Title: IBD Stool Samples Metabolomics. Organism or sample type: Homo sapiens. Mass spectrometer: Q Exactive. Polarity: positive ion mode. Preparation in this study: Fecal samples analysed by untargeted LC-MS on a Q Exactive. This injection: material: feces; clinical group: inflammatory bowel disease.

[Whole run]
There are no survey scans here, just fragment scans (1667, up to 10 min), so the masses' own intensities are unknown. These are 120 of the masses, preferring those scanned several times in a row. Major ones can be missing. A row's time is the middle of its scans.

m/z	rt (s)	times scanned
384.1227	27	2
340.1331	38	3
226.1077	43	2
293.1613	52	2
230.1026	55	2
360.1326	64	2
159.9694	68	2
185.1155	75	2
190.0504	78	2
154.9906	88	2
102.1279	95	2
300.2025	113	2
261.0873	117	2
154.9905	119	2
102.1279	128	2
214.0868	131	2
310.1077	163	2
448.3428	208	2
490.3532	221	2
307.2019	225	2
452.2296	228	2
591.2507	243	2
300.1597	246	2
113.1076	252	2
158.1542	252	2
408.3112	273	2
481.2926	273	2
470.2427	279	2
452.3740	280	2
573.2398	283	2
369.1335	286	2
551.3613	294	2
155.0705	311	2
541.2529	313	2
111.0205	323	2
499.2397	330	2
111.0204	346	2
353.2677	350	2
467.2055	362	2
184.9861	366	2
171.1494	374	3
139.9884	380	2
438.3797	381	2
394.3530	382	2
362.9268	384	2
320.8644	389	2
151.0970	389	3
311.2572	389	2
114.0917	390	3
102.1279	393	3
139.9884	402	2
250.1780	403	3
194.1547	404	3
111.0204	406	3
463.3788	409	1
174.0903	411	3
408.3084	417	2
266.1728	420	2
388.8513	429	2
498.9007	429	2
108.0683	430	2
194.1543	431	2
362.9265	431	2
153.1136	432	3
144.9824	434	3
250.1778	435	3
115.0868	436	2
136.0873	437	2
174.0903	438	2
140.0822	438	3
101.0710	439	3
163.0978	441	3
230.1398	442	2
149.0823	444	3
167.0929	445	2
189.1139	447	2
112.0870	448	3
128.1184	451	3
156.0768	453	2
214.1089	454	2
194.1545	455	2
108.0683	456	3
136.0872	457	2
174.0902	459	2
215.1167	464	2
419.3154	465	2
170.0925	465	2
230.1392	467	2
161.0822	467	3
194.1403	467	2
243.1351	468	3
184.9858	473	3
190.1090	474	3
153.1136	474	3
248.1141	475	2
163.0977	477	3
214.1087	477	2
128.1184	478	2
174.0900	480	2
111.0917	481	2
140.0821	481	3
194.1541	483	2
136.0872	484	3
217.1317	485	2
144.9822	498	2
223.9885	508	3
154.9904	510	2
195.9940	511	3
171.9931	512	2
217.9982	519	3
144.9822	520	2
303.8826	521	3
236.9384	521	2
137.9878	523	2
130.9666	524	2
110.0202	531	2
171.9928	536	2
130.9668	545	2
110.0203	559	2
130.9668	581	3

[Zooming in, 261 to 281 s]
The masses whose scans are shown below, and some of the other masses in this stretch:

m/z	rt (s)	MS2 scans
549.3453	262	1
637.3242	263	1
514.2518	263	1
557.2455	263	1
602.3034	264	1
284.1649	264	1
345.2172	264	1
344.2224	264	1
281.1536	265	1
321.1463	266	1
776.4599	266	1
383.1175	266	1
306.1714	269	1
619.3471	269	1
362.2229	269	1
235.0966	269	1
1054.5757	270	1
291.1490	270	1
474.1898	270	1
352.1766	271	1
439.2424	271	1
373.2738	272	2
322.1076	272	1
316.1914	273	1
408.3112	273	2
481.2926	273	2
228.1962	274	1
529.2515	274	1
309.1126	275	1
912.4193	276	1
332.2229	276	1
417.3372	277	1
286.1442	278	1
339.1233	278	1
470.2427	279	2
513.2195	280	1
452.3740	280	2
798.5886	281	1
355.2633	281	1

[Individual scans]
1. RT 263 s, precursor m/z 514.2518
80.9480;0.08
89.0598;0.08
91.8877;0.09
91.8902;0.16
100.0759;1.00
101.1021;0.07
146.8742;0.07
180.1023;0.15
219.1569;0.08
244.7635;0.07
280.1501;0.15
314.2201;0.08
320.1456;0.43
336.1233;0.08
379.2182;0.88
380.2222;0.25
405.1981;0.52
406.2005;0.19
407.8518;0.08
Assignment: Fragments with one fitting formula: 100.0759 C5H10NO+, 89.0598 C4H9O2+. No formula scored well. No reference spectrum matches.

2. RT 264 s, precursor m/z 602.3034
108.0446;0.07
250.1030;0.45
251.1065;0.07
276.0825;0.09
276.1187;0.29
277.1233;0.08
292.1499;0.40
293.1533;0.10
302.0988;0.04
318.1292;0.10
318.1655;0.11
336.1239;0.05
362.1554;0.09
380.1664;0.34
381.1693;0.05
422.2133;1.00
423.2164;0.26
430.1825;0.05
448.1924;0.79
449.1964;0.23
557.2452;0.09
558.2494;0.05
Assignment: Tentatively CNCc1cccc(NC(=O)c2c(-c3ccccc3)c(-c3ccc(F)cc3)n(CCC(O)CC(O)CC(=O)O)c2C(C)C)c1 or a related isomer (C35H40FN3O5, [M+H]+). Class: Pyrroles.

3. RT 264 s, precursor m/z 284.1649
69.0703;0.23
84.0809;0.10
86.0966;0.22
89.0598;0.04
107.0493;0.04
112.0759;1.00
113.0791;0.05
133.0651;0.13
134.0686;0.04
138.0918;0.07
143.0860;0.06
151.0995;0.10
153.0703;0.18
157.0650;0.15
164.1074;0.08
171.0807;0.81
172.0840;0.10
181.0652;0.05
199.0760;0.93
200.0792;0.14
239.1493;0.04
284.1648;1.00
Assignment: Ion C18H22NO2+, likely [M+H]+ of C18H21NO2; structure open.
Candidates for C18H21NO2 [M+H]+, with the chance of each:
- O=C(C=CC=CC=Cc1ccc(O)cc1)N1CCCCC1 (in silico) 0.14
- other 0.86

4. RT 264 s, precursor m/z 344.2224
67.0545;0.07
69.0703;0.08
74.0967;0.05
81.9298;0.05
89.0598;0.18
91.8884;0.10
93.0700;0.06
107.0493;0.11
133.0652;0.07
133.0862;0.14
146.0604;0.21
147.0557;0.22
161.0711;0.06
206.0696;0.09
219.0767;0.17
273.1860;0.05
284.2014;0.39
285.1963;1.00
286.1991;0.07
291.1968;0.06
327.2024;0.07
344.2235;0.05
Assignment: Precursor loses C2H4O2 to 284.2014. Tentative composition C21H30NO3+. Much of the strong signal is not assigned to this ion.

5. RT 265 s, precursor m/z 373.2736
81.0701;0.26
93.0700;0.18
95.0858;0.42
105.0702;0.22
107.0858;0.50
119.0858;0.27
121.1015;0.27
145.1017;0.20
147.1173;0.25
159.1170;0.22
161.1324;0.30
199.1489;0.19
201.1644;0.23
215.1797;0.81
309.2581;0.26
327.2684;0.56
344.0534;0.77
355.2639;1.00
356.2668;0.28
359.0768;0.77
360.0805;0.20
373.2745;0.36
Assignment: Composition C24H37O3+; not identified further. Class: Steroids and steroid derivatives.

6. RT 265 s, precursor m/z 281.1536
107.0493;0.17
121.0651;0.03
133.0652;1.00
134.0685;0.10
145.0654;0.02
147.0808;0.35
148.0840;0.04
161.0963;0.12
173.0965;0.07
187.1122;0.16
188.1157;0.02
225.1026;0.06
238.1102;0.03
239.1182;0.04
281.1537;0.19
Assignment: Composition C19H21O2+; not identified further.

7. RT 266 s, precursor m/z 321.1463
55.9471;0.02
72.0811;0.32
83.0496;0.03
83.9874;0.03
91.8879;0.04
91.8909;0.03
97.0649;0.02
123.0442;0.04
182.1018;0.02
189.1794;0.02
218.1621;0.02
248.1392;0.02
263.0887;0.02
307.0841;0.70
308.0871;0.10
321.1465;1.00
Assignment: Composition C19H22NaO3+; not identified further. Another ion of the same compound would help confirm this.

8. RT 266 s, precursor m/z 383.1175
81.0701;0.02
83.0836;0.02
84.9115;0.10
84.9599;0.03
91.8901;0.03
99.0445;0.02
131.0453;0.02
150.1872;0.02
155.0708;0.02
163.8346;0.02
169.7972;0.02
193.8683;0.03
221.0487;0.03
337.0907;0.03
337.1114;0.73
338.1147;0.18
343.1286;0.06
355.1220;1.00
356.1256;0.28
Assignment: Precursor loses CO to 355.1220, CH2O2 to 337.1114. Ranked ion formulas (unconfirmed): C19H19N4O3S+, score 0.23; C21H20ClN2O3+, score 0.12. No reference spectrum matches.

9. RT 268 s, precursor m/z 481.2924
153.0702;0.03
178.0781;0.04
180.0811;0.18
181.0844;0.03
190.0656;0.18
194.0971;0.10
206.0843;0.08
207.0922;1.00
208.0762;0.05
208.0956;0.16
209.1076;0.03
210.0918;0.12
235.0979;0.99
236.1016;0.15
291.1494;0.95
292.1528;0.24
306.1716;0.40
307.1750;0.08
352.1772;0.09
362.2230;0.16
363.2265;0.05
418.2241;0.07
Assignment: Ion C26H37N6O3+, likely [M+NH4]+ of C26H33N5O3; structure open. Class: Carboxylic acids and derivatives.
Candidates for C26H33N5O3 [M+NH4]+, with the chance of each:
- CCCCC(=O)N(Cc1ccc(-c2ccccc2-c2nn[nH]n2)cc1)C(C(=O)OCC)C(C)C 0.48
- CCCCC(=O)N(Cc1ccc(-c2ccccc2-c2nn[nH]n2)cc1)C(CCC)C(=O)OCC 0.03
- other 0.49

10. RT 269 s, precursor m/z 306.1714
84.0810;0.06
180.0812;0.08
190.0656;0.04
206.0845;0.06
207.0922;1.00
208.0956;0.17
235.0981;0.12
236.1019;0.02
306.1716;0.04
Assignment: Tentative composition C18H20N5+. Class: Benzene and substituted derivatives.

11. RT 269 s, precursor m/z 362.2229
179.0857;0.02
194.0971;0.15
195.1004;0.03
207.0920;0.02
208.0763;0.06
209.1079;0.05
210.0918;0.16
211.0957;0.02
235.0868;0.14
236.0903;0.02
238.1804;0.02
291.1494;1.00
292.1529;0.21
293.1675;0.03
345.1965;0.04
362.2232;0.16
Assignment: Ranked ion formulas (unconfirmed): C23H28N3O+, score 0.88. Top candidate: [M+H]+ of C23H27N3O. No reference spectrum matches.

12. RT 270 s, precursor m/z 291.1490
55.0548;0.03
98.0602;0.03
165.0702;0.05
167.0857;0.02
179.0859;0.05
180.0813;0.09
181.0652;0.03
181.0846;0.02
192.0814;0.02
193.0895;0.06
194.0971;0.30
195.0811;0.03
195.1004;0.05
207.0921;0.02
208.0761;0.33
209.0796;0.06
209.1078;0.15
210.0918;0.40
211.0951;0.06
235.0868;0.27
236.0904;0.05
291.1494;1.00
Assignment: Precursor loses C4H8 to 235.0868. Fragments with one fitting formula: 98.0602 C5H8NO+, 55.0548 C4H7+. Ranked ion formulas (unconfirmed): C19H19N2O+, score 0.86. Top candidate: [M+H]+ of C19H18N2O. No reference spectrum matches.

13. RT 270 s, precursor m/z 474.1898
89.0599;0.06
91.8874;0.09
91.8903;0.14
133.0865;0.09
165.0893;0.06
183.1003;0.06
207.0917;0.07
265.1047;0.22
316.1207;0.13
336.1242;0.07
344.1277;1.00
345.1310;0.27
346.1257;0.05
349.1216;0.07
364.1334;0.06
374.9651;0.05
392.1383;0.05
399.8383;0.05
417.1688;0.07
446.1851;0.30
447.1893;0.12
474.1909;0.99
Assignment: Fragments with one fitting formula: 133.0865 C6H13O3+, 89.0599 C4H9O2+. No formula scored well. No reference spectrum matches.

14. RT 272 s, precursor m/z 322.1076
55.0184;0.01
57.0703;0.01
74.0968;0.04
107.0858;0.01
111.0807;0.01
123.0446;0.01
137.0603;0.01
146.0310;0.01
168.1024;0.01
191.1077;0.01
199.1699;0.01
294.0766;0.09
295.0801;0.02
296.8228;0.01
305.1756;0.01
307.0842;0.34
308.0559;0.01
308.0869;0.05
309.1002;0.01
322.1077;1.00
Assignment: Composition C19H16NO4+; not identified further.

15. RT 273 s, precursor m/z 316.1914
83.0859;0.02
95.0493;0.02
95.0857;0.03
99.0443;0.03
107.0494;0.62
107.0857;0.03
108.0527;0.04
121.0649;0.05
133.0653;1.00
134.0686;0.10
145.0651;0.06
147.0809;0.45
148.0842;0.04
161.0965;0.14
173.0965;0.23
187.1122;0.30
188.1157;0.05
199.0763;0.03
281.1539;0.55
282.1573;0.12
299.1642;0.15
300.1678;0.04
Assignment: Composition C19H26NO3+; not identified further.

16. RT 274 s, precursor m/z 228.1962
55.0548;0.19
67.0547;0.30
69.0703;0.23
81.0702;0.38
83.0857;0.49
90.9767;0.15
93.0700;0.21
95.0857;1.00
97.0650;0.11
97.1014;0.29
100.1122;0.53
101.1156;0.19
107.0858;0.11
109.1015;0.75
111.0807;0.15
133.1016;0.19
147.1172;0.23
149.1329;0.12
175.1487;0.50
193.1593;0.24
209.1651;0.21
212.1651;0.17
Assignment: Composition C13H26NO2+; not identified further.

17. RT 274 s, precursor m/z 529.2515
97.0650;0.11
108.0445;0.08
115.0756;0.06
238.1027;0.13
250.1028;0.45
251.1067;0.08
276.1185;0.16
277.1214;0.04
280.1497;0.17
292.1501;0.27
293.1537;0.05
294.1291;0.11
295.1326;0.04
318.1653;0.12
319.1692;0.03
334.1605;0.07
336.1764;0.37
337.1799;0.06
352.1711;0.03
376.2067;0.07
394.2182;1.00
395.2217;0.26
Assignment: Ion C32H34FN2O4+, likely [M+H]+ of C32H33FN2O4; structure open. Class: Pyrroles.
Candidates for C32H33FN2O4 [M+H]+, with the chance of each:
- CC(=O)CC(O)CCn1c(-c2ccc(F)cc2)c(-c2ccccc2)c(C(=O)Nc2ccccc2O)c1C(C)C (in silico) 0.15
- CC(=O)CC(O)CCn1c(-c2ccc(F)cc2)c(-c2ccccc2)c(C(=O)Nc2ccc(O)cc2)c1C(C)C (in silico) 0.06
- other 0.79

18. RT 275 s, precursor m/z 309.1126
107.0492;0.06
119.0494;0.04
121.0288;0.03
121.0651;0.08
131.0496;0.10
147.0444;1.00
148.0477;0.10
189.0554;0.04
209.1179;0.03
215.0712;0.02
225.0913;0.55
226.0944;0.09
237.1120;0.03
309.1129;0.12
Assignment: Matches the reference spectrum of Bisdemethoxycurcumin. Formula C19H16O4, ion [M+H]+, structure C(=O)(C=Cc1ccc(O)cc1)CC(=O)C=Cc1ccc(O)cc1. The isomer 5-hydroxy-1,7-bis(4-hydroxyphenyl)hepta-1,4,6-trien-3-one (O=C(C=Cc1ccc(O)cc1)C=C(O)C=Cc1ccc(O)cc1) fits about as well. Compound class: Phenylpropanoids and polyketides > Diarylheptanoids.

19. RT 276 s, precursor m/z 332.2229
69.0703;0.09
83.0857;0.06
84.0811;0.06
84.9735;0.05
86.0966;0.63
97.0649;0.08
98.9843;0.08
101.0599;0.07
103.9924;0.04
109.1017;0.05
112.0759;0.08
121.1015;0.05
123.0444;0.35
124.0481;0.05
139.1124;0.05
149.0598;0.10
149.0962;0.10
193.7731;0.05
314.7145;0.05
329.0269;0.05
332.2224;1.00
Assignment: Composition C20H30NO3+; not identified further.

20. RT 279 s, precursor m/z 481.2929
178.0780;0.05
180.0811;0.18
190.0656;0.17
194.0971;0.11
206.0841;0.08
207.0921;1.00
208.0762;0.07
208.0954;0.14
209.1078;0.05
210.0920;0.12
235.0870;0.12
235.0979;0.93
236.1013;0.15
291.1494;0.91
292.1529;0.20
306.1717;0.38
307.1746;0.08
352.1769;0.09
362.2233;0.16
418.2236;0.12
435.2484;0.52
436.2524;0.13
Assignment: Ion C26H37N6O3+, likely [M+NH4]+ of C26H33N5O3; structure open. Class: Carboxylic acids and derivatives.
Candidates for C26H33N5O3 [M+NH4]+, with the chance of each:
- CCCCC(=O)N(Cc1ccc(-c2ccccc2-c2nn[nH]n2)cc1)C(C(=O)OCC)C(C)C 0.48
- CCCCC(=O)N(Cc1ccc(-c2ccccc2-c2nn[nH]n2)cc1)C(CCC)C(=O)OCC 0.03
- other 0.49

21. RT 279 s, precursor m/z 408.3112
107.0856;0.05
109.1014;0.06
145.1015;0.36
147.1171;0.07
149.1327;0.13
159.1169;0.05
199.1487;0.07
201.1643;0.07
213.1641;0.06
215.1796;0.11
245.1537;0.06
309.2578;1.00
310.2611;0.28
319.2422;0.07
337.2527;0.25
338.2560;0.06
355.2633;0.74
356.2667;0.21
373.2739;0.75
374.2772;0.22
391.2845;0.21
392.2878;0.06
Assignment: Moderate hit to 12-Ketolithocholic acid, CC(CCC(=O)O)C1CCC2C3CCC4CC(O)CCC4(C)C3CC(=O)C12C; C24H38O4 as [M+NH4]+. The formula is firmer than the structure. Compound class: Lipids and lipid-like molecules > Steroids and steroid derivatives.

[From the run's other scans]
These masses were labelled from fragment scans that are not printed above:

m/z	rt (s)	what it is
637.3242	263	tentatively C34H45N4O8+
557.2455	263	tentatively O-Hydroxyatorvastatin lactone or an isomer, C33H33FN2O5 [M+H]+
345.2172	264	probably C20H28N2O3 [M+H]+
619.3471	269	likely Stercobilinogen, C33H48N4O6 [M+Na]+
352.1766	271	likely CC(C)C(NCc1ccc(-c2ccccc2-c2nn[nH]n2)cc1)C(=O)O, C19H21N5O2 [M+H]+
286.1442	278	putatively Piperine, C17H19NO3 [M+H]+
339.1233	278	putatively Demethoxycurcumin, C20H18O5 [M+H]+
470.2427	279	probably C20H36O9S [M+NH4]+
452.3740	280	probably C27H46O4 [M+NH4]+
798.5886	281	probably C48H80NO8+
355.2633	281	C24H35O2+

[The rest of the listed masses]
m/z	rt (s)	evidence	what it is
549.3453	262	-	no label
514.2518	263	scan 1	no label
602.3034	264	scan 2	tentatively CNCc1cccc(NC(=O)c2c(-c3ccccc3)c(-c3ccc(F)cc3)n(CCC(O)CC(O)CC(=O)O)c2C(C)C)c1 or an isomer, C35H40FN3O5 [M+H]+
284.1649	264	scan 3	probably C18H21NO2 [M+H]+
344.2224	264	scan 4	tentatively C21H30NO3+ (the spectrum may be mixed)
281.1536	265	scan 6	C19H21O2+
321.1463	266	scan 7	probably C19H22NaO3+
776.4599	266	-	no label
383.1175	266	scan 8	no label
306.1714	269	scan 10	tentatively C18H20N5+
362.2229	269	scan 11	no label
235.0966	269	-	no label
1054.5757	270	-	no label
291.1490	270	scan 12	no label
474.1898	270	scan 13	no label
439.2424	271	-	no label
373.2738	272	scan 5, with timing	probably [M+H-H2O]+ of the molecule that gives 408.3112 (tentatively 12-Ketolithocholic acid or an isomer)
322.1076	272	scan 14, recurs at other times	C19H16NO4+ (perhaps background, or a peak's tail)
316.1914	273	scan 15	C19H26NO3+
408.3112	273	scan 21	tentatively 12-Ketolithocholic acid or an isomer, C24H38O4 [M+NH4]+
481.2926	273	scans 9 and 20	probably C26H33N5O3 [M+NH4]+
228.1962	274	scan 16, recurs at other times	C13H26NO2+ (perhaps background, or a peak's tail)
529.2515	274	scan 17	probably C32H33FN2O4 [M+H]+
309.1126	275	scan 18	putatively Bisdemethoxycurcumin or an isomer, C19H16O4 [M+H]+
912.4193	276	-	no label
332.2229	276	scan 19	C20H30NO3+
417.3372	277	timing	probably [M+H-H2O]+ of the molecule that gives 452.3740 (C27H46O4)
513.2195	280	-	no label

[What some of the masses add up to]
- At 273 s, 2 masses probably come from one molecule, tentatively 12-Ketolithocholic acid or an isomer (C24H38O4): 408.3112 [M+NH4]+ and 373.2738 [M+H-H2O]+.
- At 280 s, 2 masses probably come from one molecule, C27H46O4: 452.3740 [M+NH4]+ and 417.3372 [M+H-H2O]+.